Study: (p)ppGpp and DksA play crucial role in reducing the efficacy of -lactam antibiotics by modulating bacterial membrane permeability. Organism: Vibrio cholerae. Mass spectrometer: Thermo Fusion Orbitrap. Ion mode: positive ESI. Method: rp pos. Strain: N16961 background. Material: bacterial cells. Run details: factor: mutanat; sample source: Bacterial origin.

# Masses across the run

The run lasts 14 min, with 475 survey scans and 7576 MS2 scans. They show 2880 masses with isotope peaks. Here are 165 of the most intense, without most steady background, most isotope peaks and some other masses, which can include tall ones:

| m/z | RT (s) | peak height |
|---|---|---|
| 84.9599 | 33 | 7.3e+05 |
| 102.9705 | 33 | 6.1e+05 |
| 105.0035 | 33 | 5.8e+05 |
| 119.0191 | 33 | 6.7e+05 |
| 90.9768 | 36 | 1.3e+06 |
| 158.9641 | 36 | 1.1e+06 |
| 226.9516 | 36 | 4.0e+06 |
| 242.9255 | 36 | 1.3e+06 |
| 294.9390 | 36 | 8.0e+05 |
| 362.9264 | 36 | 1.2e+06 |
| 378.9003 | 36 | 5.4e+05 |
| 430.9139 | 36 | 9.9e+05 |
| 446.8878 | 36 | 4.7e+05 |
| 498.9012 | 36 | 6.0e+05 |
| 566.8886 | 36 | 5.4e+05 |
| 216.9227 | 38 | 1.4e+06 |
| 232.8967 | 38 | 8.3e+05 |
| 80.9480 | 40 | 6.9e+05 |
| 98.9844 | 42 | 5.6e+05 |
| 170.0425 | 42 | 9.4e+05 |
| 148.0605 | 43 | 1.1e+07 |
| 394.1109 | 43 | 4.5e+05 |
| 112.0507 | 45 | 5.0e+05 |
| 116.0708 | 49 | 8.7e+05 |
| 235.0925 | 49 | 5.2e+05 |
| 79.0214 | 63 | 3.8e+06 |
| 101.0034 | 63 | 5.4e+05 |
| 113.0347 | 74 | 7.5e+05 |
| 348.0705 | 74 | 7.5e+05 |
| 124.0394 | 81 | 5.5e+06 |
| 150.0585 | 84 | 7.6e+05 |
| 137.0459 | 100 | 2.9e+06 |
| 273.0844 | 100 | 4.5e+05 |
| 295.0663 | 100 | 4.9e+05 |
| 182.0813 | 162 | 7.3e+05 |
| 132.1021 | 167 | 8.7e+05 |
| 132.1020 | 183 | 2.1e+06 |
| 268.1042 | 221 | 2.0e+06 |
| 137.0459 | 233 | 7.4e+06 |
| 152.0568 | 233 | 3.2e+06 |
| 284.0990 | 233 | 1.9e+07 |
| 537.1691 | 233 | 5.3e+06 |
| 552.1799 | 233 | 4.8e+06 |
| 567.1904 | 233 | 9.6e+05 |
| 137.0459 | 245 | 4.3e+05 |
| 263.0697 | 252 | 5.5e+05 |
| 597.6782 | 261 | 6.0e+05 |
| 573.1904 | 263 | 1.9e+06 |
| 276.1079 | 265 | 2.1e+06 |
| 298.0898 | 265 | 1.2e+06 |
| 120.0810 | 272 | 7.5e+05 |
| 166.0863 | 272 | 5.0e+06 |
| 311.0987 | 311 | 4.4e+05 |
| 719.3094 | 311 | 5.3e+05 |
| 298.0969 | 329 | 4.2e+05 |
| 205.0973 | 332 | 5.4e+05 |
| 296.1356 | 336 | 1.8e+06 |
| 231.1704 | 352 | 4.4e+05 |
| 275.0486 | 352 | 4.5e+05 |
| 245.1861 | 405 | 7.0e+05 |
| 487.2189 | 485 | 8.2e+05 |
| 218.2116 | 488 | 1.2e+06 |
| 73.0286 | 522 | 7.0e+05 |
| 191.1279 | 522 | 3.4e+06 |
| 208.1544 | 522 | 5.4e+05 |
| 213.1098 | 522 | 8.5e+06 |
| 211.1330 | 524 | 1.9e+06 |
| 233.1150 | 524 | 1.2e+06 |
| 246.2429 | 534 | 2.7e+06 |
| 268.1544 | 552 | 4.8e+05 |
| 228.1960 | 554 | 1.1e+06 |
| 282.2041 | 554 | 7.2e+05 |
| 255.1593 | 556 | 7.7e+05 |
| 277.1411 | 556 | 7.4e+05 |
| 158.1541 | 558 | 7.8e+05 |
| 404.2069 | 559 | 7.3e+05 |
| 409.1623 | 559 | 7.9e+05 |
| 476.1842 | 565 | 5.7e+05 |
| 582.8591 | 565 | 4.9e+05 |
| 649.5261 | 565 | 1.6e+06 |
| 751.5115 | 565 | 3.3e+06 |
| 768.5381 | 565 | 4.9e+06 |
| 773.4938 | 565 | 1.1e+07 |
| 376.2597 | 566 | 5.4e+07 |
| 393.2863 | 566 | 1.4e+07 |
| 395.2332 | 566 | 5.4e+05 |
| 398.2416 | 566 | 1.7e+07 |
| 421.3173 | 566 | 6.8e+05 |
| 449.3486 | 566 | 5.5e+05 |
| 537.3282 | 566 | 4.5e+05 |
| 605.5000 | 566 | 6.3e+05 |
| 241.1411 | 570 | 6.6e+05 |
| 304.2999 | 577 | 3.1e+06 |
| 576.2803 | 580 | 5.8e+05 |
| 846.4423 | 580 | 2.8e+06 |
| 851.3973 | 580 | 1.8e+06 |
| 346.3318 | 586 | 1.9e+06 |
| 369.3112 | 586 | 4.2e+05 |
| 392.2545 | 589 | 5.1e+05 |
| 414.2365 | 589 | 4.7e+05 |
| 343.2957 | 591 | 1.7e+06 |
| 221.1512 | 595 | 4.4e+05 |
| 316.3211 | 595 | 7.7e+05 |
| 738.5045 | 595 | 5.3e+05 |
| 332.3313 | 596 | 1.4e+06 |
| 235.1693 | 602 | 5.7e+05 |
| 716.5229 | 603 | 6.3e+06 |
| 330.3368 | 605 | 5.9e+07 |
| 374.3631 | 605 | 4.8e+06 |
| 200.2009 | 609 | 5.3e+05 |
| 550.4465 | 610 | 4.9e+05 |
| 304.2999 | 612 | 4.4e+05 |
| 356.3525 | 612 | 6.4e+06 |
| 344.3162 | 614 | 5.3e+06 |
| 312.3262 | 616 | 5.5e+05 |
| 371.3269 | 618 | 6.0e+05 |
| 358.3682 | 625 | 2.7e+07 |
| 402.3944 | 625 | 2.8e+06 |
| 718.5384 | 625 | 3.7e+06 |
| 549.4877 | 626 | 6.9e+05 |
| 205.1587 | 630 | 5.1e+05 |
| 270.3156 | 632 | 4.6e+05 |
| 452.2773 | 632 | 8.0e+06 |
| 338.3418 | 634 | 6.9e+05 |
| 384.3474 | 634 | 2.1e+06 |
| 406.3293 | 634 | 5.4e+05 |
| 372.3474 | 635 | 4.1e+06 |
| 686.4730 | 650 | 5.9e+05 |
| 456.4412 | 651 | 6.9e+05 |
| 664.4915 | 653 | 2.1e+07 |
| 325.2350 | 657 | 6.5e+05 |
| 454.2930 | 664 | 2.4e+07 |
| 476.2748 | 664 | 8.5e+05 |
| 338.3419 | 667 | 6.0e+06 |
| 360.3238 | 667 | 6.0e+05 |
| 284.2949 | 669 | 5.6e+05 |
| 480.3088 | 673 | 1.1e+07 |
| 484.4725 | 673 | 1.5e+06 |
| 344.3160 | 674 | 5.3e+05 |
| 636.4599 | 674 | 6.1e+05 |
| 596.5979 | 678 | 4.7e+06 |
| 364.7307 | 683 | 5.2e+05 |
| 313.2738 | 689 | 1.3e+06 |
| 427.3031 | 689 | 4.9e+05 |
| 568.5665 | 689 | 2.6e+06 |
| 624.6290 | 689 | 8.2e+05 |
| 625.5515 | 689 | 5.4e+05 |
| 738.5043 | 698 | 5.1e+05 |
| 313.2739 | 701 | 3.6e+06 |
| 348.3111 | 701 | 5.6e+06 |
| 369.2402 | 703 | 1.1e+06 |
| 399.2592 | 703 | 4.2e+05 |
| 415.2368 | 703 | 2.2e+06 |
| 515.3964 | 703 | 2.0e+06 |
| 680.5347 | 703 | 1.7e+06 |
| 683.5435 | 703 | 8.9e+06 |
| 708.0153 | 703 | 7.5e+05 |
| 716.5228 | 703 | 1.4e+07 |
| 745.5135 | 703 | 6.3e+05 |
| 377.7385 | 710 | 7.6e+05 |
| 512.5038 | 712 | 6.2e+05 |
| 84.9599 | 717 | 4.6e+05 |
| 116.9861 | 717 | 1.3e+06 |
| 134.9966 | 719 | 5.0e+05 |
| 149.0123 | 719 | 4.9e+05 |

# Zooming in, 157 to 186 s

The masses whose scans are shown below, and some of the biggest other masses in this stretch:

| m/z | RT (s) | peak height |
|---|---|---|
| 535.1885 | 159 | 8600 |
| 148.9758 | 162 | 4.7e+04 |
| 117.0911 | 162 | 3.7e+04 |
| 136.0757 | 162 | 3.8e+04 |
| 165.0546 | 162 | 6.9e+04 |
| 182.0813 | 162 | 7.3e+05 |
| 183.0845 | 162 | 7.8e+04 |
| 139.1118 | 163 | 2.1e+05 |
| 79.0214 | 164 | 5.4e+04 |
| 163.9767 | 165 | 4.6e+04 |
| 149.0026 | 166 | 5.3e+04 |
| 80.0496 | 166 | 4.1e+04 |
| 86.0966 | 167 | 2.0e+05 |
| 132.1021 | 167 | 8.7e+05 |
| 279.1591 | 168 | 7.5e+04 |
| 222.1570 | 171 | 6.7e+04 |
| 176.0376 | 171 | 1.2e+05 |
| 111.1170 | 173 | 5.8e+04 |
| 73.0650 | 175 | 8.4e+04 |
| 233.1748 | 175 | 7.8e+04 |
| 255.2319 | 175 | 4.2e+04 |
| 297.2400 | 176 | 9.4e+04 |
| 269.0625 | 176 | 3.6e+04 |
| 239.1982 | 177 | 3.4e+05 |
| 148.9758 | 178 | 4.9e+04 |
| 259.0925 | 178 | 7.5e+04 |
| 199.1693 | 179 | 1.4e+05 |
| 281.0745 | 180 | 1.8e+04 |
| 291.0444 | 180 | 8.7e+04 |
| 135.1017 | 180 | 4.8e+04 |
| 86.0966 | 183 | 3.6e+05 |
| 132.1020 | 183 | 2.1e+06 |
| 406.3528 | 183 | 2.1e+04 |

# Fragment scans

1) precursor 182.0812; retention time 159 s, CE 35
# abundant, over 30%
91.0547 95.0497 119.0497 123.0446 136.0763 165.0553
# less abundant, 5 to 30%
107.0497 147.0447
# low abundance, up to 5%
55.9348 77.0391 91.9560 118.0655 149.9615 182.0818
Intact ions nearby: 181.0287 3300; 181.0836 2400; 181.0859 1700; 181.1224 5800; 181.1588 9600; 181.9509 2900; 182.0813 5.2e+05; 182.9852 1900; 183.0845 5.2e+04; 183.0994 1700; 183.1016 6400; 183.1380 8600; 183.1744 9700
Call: Neutral formula C9H11NO3 ([M+H]+); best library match Tyrosine, SMILES NC(Cc1ccc(O)cc1)C(=O)O. (Organic acids and derivatives > Carboxylic acids and derivatives).
Assigned peaks:
  182.0818 = C9H12NO3+ (precursor)
  165.0553 = C9H9O3+ (loss of NH3)
  147.0447 = C9H7O2+ (loss of H2O + NH3)
  136.0763 = C8H10NO+ tyrosine immonium
  123.0446 = C7H7O2+ (loss of C2H5NO)
  119.0497 = C8H7O+ (loss of CH5NO2)
  118.0655 = C8H8N+ (loss of CH2O2 + H2O)
  107.0497 = C7H7O+ hydroxybenzyl
  95.0497 = C6H7O+ (*c1ccc(O)cc1)
  91.0547 = C7H7+ benzyl/tropylium
  77.0391 = C6H5+ phenyl

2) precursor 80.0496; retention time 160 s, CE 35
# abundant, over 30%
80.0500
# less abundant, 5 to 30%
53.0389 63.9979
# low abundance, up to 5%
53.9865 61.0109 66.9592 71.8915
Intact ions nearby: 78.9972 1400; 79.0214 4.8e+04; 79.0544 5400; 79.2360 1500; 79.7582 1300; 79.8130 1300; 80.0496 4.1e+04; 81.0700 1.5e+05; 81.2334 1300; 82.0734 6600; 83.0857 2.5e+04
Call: Tentative composition C5H6N+. A better scan would help confirm this.

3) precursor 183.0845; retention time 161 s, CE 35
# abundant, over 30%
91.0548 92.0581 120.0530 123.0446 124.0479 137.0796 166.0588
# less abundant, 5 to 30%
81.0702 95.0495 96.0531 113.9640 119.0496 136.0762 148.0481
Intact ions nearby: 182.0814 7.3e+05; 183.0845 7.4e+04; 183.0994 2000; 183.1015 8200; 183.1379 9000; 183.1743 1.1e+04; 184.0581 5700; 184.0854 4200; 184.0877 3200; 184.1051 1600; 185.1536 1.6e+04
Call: The ion is C9H12NO3+. The selected precursor is its M+1 isotope peak.

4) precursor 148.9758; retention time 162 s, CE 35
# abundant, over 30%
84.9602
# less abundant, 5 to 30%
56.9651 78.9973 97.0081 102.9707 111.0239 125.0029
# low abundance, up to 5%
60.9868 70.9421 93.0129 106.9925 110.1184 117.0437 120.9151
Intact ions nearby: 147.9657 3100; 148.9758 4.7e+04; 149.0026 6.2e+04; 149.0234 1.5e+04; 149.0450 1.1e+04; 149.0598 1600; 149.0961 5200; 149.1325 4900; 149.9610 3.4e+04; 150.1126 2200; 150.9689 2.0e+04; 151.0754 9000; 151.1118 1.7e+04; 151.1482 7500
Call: Reads as inorganic or metal-containing ion. A better scan would help confirm this. Estimated probability 0.78. The spectrum may be mixed.

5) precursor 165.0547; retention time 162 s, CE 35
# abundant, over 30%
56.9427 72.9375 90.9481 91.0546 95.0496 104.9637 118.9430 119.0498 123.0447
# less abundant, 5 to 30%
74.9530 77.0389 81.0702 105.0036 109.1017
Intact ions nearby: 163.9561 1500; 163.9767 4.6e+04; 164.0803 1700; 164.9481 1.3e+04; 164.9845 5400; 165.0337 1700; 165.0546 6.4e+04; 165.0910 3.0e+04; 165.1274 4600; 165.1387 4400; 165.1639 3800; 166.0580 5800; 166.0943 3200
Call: Comes out with scan 1, and the two masses fit one molecule, C9H11NO3, as [M+H]+ there and [M+H-NH3]+ here. The ion is then C9H9O3+.

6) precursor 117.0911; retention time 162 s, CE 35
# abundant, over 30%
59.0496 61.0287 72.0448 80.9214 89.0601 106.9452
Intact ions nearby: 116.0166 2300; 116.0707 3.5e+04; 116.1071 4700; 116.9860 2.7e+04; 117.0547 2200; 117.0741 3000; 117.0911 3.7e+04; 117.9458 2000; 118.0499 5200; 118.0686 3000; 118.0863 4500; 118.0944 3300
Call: The ion is C6H13O2+. Estimated probability 1.00.
Assigned peaks:
  89.0601 = C4H9O2+ (loss of C2H4)
  61.0287 = C2H5O2+ (loss of C4H8)
  59.0496 = C3H7O+ (loss of C3H6O)

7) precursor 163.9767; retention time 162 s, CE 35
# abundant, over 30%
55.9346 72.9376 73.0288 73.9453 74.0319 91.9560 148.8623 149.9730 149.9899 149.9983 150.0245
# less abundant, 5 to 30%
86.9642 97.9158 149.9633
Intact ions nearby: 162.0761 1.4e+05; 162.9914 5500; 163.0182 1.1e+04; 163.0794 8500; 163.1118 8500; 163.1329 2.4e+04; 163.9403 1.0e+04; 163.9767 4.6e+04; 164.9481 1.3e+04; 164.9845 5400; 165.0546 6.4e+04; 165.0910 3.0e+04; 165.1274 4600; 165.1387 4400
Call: Reads as inorganic or metal-containing ion. A better scan would help confirm this. Estimated probability 0.78.

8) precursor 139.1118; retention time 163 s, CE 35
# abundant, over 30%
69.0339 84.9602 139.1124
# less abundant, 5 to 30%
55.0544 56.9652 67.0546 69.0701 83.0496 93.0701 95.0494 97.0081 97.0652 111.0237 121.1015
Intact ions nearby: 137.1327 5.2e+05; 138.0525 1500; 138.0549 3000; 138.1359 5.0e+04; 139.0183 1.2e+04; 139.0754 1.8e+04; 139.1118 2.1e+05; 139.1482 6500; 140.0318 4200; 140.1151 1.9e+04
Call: Ion C9H15O+, likely [M+H]+ of C9H14O; structure open. Estimated probability 0.84. Class: Organooxygen compounds.
Assigned peaks:
  139.1124 = C9H15O+ (precursor)
  121.1015 = C9H13+ (loss of H2O)
  97.0652 = C6H9O+ (loss of C3H6)
  95.0494 = C6H7O+ (loss of C3H8)
  93.0701 = C7H9+ (loss of C2H6O)
  83.0496 = C5H7O+ (loss of C4H8)
  69.0701 = C5H9+ (loss of C4H6O)
  69.0339 = C4H5O+ (loss of C5H10)
  67.0546 = C5H7+ (loss of C4H8O)
  55.0544 = C4H7+ (loss of C5H8O)
Possible structures for C9H14O [M+H]+ (probability):
  Isophorone, CC1=CC(=O)CC(C)(C)C1 49%
  3,4,5-trimethylcyclohex-2-en-1-one, CC1=CC(=O)CC(C)C1C 9%
  3,5-dimethylcyclohept-2-en-1-one, CC1=CC(=O)CCC(C)C1 5%
  5-ethyl-3-methylcyclohex-2-en-1-one, CCC1CC(=O)C=C(C)C1 5%
  not listed 32%

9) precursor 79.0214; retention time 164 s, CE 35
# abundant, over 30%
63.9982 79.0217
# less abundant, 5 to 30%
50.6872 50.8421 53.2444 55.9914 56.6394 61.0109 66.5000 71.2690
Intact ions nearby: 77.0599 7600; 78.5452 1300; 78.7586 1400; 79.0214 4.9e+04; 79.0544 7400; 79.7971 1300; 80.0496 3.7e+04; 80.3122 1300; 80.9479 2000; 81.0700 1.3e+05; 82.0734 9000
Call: [M+H]+ of C2H6OS; a weak lead is Dimethyl sulfoxide, C[S+](C)[O-] or something close to it. Estimated probability 0.52.
Assigned peaks:
  79.0217 = C2H7OS+ (precursor)
  61.0109 = C2H5S+ (loss of H2O)
Possible structures for C2H6OS [M+H]+ (probability):
  Dimethyl sulfoxide, C[S+](C)[O-] 48%
  2-Mercaptoethanol, OCCS 17%
  1-sulfanylethanol, CC(O)S 5%
  not listed 30%

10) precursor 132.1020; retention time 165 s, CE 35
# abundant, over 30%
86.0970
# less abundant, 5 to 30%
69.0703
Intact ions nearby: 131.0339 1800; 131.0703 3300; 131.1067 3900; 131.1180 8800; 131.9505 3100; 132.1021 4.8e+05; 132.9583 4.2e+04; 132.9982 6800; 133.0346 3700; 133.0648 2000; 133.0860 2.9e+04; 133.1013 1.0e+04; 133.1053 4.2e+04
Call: [M+H]+ of C6H13NO2; probably Isoleucine, CCC(C)C(N)C(=O)O or a near isomer. Estimated probability 0.83. Class: Carboxylic acids and derivatives.
Assigned peaks:
  86.0970 = C5H12N+ (loss of CH2O2)
  69.0703 = C5H9+ (loss of CH5NO2)

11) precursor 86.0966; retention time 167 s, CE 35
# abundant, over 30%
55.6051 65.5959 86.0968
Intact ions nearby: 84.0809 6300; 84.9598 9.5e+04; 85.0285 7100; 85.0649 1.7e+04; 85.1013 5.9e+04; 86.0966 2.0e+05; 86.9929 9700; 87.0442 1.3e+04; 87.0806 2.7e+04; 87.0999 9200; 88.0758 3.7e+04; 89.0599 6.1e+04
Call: Comes out with scan 10, whose fragments include this mass, so it may be a piece formed before the scan. From this scan alone: The ion is C5H12N+. May be an in-source fragment. Much of the strong signal is not assigned to this ion.

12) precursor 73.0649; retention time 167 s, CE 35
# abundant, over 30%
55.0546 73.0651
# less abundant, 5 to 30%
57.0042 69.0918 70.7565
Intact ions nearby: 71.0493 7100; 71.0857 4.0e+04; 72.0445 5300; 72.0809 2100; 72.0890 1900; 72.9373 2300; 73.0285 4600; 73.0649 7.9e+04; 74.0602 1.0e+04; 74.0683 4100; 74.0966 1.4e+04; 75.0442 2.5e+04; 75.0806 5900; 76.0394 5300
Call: Ion C4H9O+, likely [M+H]+ of C4H8O; structure open. Estimated probability 0.71.
Assigned peaks:
  73.0651 = C4H9O+ (precursor)
  55.0546 = C4H7+ (loss of H2O)
Possible structures for C4H8O [M+H]+ (probability):
  2-methylpropanal, CC(C)C=O 37%
  Butanone, CCC(C)=O 14%
  Butanal, CCCC=O 10%
  not listed 39%

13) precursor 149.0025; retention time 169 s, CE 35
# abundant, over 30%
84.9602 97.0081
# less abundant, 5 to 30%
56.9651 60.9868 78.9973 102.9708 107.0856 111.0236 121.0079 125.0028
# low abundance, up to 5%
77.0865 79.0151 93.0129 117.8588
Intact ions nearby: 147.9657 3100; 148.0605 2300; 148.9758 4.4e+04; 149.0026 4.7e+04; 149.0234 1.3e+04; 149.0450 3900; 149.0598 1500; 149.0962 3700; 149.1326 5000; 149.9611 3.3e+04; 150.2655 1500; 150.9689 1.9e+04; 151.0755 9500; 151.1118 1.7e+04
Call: Reads as calcium adduct ion (CaC5H5N2O+). Estimated probability 0.70. The spectrum may be mixed.

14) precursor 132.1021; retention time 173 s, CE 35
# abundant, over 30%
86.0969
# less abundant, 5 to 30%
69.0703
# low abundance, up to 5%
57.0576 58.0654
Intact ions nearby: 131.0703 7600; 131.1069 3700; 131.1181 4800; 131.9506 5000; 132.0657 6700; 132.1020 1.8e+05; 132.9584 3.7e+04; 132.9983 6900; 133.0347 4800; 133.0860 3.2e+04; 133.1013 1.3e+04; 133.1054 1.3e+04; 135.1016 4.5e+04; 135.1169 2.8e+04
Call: [M+H]+ of C6H13NO2; a weak lead is Isoleucine, CCC(C)C(N)C(=O)O or something close to it. Estimated probability 0.53. Class: Carboxylic acids and derivatives.
Assigned peaks:
  86.0969 = C5H12N+ (loss of CH2O2)
  69.0703 = C5H9+ (loss of CH5NO2)

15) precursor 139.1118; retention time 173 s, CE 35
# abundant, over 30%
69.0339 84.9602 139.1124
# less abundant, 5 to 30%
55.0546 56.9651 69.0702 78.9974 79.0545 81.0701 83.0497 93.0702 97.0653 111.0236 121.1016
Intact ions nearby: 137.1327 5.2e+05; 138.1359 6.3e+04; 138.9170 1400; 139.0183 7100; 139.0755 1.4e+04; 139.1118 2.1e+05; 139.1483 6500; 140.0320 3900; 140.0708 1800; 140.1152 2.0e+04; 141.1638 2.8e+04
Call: Ion C9H15O+, likely [M+H]+ of C9H14O; structure open. Estimated probability 0.84. Class: Organooxygen compounds.
Assigned peaks:
  139.1124 = C9H15O+ (precursor)
  121.1016 = C9H13+ (loss of H2O)
  97.0653 = C6H9O+ (loss of C3H6)
  93.0702 = C7H9+ (loss of C2H6O)
  83.0497 = C5H7O+ (loss of C4H8)
  81.0701 = C6H9+ (loss of C3H6O)
  79.0545 = C6H7+ (loss of C3H8O)
  69.0702 = C5H9+ (loss of C4H6O)
  69.0339 = C4H5O+ (loss of C5H10)
  55.0546 = C4H7+ (loss of C5H8O)
Possible structures for C9H14O [M+H]+ (probability):
  Isophorone, CC1=CC(=O)CC(C)(C)C1 49%
  3,4,5-trimethylcyclohex-2-en-1-one, CC1=CC(=O)CC(C)C1C 9%
  3,5-dimethylcyclohept-2-en-1-one, CC1=CC(=O)CCC(C)C1 5%
  5-ethyl-3-methylcyclohex-2-en-1-one, CCC1CC(=O)C=C(C)C1 5%
  not listed 32%

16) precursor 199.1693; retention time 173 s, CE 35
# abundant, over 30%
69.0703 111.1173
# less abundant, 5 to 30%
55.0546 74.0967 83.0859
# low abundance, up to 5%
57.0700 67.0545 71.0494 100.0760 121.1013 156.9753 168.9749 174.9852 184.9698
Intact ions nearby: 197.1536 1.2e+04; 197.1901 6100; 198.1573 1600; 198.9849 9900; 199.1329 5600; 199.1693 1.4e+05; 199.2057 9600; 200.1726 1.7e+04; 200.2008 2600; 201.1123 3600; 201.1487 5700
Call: Ion C12H23O2+, likely [M+H]+ of C12H22O2; structure open. Estimated probability 0.88.
Assigned peaks:
  111.1173 = C8H15+ (loss of C4H8O2)
  83.0859 = C6H11+
  69.0703 = C5H9+
  55.0546 = C4H7+

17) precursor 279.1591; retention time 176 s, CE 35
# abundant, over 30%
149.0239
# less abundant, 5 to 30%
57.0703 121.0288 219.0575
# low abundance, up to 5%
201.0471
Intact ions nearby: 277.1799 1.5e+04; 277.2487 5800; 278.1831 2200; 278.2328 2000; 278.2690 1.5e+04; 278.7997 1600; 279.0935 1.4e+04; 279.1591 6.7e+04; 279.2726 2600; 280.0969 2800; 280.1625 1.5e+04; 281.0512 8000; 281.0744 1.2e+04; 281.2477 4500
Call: [M+H]+ of C16H22O4; probably Dibutyl phthalate, CCCCOC(=O)c1ccccc1C(=O)OCCCC or a near isomer. Estimated probability 0.82. Class: Benzene and substituted derivatives.
Assigned peaks:
  149.0239 = C8H5O3+
  121.0288 = C7H5O2+
  57.0703 = C4H9+

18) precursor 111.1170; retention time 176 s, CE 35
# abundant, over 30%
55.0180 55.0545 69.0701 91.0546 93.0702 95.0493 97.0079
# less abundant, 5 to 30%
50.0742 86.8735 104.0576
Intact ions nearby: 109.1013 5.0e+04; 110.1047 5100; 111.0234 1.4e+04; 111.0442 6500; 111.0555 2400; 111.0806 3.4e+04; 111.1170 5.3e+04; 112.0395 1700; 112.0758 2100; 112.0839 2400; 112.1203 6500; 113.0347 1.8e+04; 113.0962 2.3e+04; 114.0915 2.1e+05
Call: The ion is C8H15+. Much of the strong signal is not assigned to this ion. The spectrum may be mixed.

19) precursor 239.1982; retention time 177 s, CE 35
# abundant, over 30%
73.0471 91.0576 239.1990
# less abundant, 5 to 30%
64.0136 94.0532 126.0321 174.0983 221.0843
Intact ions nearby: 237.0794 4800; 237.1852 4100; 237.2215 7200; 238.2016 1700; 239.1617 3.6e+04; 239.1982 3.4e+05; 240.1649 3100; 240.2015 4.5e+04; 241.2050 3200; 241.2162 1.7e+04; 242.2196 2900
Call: Reads as siloxane background ion. A better scan would help confirm this. Estimated probability 0.93.

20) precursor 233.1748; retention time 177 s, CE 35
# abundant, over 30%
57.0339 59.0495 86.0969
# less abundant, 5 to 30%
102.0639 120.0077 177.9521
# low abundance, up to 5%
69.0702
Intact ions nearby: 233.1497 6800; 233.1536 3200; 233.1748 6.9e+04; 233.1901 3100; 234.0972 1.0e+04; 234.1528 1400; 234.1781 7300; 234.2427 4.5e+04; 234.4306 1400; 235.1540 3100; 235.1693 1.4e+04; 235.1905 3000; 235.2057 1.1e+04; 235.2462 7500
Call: Small ions: 86.0969 C5H12N+, 59.0495 C3H7O+, 57.0339 C3H5O+. Often a marker: 86.0969 (leucine or isoleucine immonium); isomers are possible. Formula: undetermined. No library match.

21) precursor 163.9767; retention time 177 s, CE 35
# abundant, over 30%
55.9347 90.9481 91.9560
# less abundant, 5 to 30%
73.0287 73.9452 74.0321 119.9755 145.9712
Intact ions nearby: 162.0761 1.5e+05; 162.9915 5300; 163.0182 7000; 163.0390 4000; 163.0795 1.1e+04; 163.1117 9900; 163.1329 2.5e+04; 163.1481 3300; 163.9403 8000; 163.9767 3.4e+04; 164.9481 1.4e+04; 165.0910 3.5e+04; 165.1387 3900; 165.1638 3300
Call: Reads as inorganic or metal-containing ion. Estimated probability 0.80.

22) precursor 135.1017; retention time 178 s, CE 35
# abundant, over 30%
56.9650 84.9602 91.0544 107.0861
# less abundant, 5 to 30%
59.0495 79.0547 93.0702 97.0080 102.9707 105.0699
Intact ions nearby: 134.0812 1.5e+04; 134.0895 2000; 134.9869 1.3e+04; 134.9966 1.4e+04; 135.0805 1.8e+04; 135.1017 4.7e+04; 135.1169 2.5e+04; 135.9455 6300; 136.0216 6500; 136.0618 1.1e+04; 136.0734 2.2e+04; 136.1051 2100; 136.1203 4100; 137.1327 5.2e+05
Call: Tentative composition C6H15O3+. Much of the strong signal is not assigned to this ion. The spectrum may be mixed.

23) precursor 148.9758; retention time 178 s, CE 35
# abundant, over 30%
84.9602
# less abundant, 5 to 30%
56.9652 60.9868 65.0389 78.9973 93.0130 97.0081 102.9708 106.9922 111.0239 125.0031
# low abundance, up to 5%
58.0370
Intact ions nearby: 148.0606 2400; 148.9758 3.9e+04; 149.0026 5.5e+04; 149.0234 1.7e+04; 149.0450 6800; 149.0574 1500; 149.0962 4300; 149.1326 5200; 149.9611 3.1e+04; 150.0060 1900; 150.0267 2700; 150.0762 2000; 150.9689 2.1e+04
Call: Neutral losses: CH2O2 + H2O to 84.9602. Formula: undetermined. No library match. The spectrum may be mixed.

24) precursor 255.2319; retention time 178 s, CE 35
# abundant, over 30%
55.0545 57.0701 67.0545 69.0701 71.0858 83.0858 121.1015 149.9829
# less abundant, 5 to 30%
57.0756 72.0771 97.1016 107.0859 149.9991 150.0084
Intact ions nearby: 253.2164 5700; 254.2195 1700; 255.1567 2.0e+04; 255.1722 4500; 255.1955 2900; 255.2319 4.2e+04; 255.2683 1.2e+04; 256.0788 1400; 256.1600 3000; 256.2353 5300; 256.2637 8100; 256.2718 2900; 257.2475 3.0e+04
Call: Ion C16H31O2+, likely [M+H]+ of C16H30O2; structure open. Estimated probability 0.82.
Assigned peaks:
  121.1015 = C9H13+
  107.0859 = C8H11+
  97.1016 = C7H13+
  83.0858 = C6H11+
  71.0858 = C5H11+
  69.0701 = C5H9+
  67.0545 = C5H7+
  57.0701 = C4H9+
  55.0545 = C4H7+

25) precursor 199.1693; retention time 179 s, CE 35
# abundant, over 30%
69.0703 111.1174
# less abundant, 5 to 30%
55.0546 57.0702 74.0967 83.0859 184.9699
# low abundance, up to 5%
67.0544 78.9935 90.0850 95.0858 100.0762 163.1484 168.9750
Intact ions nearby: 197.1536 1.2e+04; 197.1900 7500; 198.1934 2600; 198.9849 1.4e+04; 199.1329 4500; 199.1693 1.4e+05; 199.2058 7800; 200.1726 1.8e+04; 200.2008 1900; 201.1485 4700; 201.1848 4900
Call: Ion C12H23O2+, likely [M+H]+ of C12H22O2; structure open. Estimated probability 0.88.
Assigned peaks:
  111.1174 = C8H15+ (loss of C4H8O2)
  83.0859 = C6H11+
  69.0703 = C5H9+
  57.0702 = C4H9+
  55.0546 = C4H7+

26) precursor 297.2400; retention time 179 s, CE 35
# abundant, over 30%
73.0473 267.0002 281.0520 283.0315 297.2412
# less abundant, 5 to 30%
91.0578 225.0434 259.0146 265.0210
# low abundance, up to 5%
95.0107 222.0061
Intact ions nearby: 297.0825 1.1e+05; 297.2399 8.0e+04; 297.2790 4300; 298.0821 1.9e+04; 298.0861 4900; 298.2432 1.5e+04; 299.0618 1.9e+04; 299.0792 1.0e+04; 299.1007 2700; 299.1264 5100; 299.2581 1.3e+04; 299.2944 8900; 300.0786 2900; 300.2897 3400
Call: The ion is C16H34NaO3+. This ion alone may not settle the call. Much of the strong signal is not assigned to this ion. The spectrum may be mixed.

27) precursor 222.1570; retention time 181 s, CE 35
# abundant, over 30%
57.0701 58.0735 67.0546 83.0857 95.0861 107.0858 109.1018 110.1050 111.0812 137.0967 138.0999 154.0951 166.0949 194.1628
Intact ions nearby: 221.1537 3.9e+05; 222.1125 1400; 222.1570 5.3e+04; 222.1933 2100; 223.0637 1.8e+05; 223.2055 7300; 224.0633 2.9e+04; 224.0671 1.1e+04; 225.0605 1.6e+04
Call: Ion C14H21O2+, likely [M+H]+ of C14H20O2; structure open. The selected precursor is its M+1 isotope peak. Estimated probability 0.74.

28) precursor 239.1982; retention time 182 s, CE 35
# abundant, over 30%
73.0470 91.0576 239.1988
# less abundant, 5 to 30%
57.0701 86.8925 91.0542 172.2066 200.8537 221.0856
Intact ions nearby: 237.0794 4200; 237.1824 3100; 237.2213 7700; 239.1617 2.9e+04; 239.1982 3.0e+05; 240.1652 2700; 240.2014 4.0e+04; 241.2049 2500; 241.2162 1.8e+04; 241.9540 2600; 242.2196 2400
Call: Reads as siloxane background ion. Estimated probability 0.95.

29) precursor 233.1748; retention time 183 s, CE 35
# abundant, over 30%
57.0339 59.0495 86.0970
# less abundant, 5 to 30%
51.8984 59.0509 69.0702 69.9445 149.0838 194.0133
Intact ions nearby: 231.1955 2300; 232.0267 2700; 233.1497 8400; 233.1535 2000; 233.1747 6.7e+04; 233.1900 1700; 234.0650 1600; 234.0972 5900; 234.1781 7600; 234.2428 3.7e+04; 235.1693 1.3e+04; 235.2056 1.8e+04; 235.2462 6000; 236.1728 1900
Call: Small ions: 86.0970 C5H12N+, 69.0702 C5H9+, 59.0495 C3H7O+, 57.0339 C3H5O+. Often a marker: 86.0970 (leucine or isoleucine immonium); isomers are possible. Formula: undetermined. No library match.

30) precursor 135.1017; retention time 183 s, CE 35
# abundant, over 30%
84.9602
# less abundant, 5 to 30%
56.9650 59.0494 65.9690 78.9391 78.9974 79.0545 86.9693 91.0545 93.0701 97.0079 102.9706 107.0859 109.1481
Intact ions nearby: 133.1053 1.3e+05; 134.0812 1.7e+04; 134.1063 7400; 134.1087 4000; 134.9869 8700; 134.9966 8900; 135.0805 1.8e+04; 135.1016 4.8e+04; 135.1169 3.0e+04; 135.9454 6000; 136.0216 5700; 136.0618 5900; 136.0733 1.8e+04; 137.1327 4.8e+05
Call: Tentative composition C6H15O3+. Much of the strong signal is not assigned to this ion. The spectrum may be mixed.

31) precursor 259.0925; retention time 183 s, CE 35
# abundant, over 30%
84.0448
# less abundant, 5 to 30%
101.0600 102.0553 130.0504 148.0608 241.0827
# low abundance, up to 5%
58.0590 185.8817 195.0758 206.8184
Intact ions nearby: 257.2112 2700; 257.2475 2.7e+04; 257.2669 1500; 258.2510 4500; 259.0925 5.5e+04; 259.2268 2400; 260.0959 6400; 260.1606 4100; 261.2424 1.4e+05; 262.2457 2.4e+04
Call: [M+H-H2O]+ of C10H16N2O7; a weak lead is Glu-glu, NC(CCC(=O)O)C(=O)NC(CCC(=O)O)C(=O)O or something close to it. Estimated probability 0.53. Class: Carboxylic acids and derivatives.
Assigned peaks:
  241.0827 = C10H13N2O5+ (loss of H2O)
  148.0608 = C5H10NO4+
  130.0504 = C5H8NO3+
  102.0553 = C4H8NO2+
  101.0600 = C5H9O2+
  84.0448 = C4H6NO+

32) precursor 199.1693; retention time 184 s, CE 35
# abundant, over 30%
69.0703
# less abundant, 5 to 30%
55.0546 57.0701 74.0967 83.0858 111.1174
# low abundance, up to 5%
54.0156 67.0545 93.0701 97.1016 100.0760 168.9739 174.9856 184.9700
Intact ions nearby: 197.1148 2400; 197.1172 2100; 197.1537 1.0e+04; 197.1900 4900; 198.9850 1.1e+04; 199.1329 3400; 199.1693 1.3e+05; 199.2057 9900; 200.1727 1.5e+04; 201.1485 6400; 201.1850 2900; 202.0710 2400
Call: Ion C12H23O2+, likely [M+H]+ of C12H22O2; structure open. Estimated probability 0.88.
Assigned peaks:
  111.1174 = C8H15+ (loss of C4H8O2)
  83.0858 = C6H11+
  69.0703 = C5H9+
  67.0545 = C5H7+
  57.0701 = C4H9+
  55.0546 = C4H7+

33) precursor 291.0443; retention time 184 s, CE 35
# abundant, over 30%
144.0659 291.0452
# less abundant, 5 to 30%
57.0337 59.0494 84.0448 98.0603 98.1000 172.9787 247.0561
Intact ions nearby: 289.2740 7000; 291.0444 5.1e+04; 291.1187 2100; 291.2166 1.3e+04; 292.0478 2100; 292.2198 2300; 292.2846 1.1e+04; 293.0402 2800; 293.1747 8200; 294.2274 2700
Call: Neutral losses: CO2 to 247.0561. Small ions: 84.0448 C4H6NO+, 59.0494 C3H7O+, 57.0337 C3H5O+. Often a marker: 84.0448 (glutamate or glutamine fragment); isomers are possible. Candidate ion formulas, none certain: C8H16N2NaO4S2+, score 0.22. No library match.

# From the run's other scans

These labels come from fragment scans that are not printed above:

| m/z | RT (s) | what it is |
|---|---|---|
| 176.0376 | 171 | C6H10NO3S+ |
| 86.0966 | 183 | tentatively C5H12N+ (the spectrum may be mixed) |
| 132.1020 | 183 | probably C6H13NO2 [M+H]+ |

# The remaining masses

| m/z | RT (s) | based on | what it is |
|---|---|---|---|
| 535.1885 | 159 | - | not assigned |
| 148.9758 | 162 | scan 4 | probably an inorganic or metal-containing ion |
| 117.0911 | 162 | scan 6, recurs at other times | C6H13O2+ (perhaps background, or a peak's tail) |
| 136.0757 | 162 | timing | probably an in-source fragment of the molecule that gives 182.0813 (putatively Tyrosine) |
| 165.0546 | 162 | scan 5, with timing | probably [M+H-NH3]+ of the molecule that gives 182.0813 (putatively Tyrosine) |
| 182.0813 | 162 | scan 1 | putatively Tyrosine, C9H11NO3 [M+H]+ |
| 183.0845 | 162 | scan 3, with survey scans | probably an isotope peak of 182.0813 |
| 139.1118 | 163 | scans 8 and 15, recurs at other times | probably C9H14O [M+H]+ (perhaps background, or a peak's tail) |
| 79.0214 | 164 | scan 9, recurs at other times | tentatively Dimethyl sulfoxide or an isomer, C2H6OS [M+H]+, usually a lab contaminant (perhaps background, or a peak's tail) |
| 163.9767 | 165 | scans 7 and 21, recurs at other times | probably an inorganic or metal-containing ion (perhaps background, or a peak's tail) |
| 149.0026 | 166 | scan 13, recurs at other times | probably a calcium adduct ion (perhaps background, or a peak's tail) |
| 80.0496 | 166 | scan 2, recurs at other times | tentatively C5H6N+ (perhaps background, or a peak's tail) |
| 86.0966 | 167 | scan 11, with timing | C5H12N+, probably an in-source fragment of the molecule that gives 132.1021 (likely Isoleucine or an isomer) |
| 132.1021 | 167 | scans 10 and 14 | likely Isoleucine or an isomer, C6H13NO2 [M+H]+ |
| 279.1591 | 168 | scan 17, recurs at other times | likely Dibutyl phthalate or an isomer, C16H22O4 [M+H]+, usually a lab contaminant (perhaps background, or a peak's tail) |
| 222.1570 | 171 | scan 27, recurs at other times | perhaps an isotope peak of C14H21O2+ (perhaps background, or a peak's tail) |
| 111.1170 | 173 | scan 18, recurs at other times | probably C8H15+ (the spectrum may be mixed) (perhaps background, or a peak's tail) |
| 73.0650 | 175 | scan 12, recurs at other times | probably C4H8O [M+H]+ (perhaps background, or a peak's tail) |
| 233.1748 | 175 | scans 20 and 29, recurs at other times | not assigned (perhaps background, or a peak's tail) |
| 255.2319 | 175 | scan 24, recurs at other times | probably C16H30O2 [M+H]+ (perhaps background, or a peak's tail) |
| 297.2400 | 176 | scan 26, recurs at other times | probably C16H34NaO3+ (the spectrum may be mixed) (perhaps background, or a peak's tail) |
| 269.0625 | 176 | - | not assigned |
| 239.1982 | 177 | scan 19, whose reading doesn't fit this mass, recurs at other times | not assigned (perhaps background, or a peak's tail) |
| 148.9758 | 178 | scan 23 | not assigned |
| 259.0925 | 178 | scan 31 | tentatively Glu-glu or an isomer, C10H16N2O7 [M+H-H2O]+ |
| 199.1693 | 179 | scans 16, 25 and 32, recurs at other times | probably C12H22O2 [M+H]+ (perhaps background, or a peak's tail) |
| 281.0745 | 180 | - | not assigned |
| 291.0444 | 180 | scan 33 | not assigned |
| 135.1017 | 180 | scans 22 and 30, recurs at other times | tentatively C6H15O3+ (the spectrum may be mixed) (perhaps background, or a peak's tail) |
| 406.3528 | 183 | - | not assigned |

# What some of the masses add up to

- At 162 s, 3 masses probably come from one molecule, putatively Tyrosine (C9H11NO3): 182.0813 [M+H]+, 165.0546 [M+H-NH3]+ and 136.0757 fragment.
- At 167 s, 2 masses probably come from one molecule, likely Isoleucine or an isomer (C6H13NO2): 132.1021 [M+H]+ and 86.0966 fragment.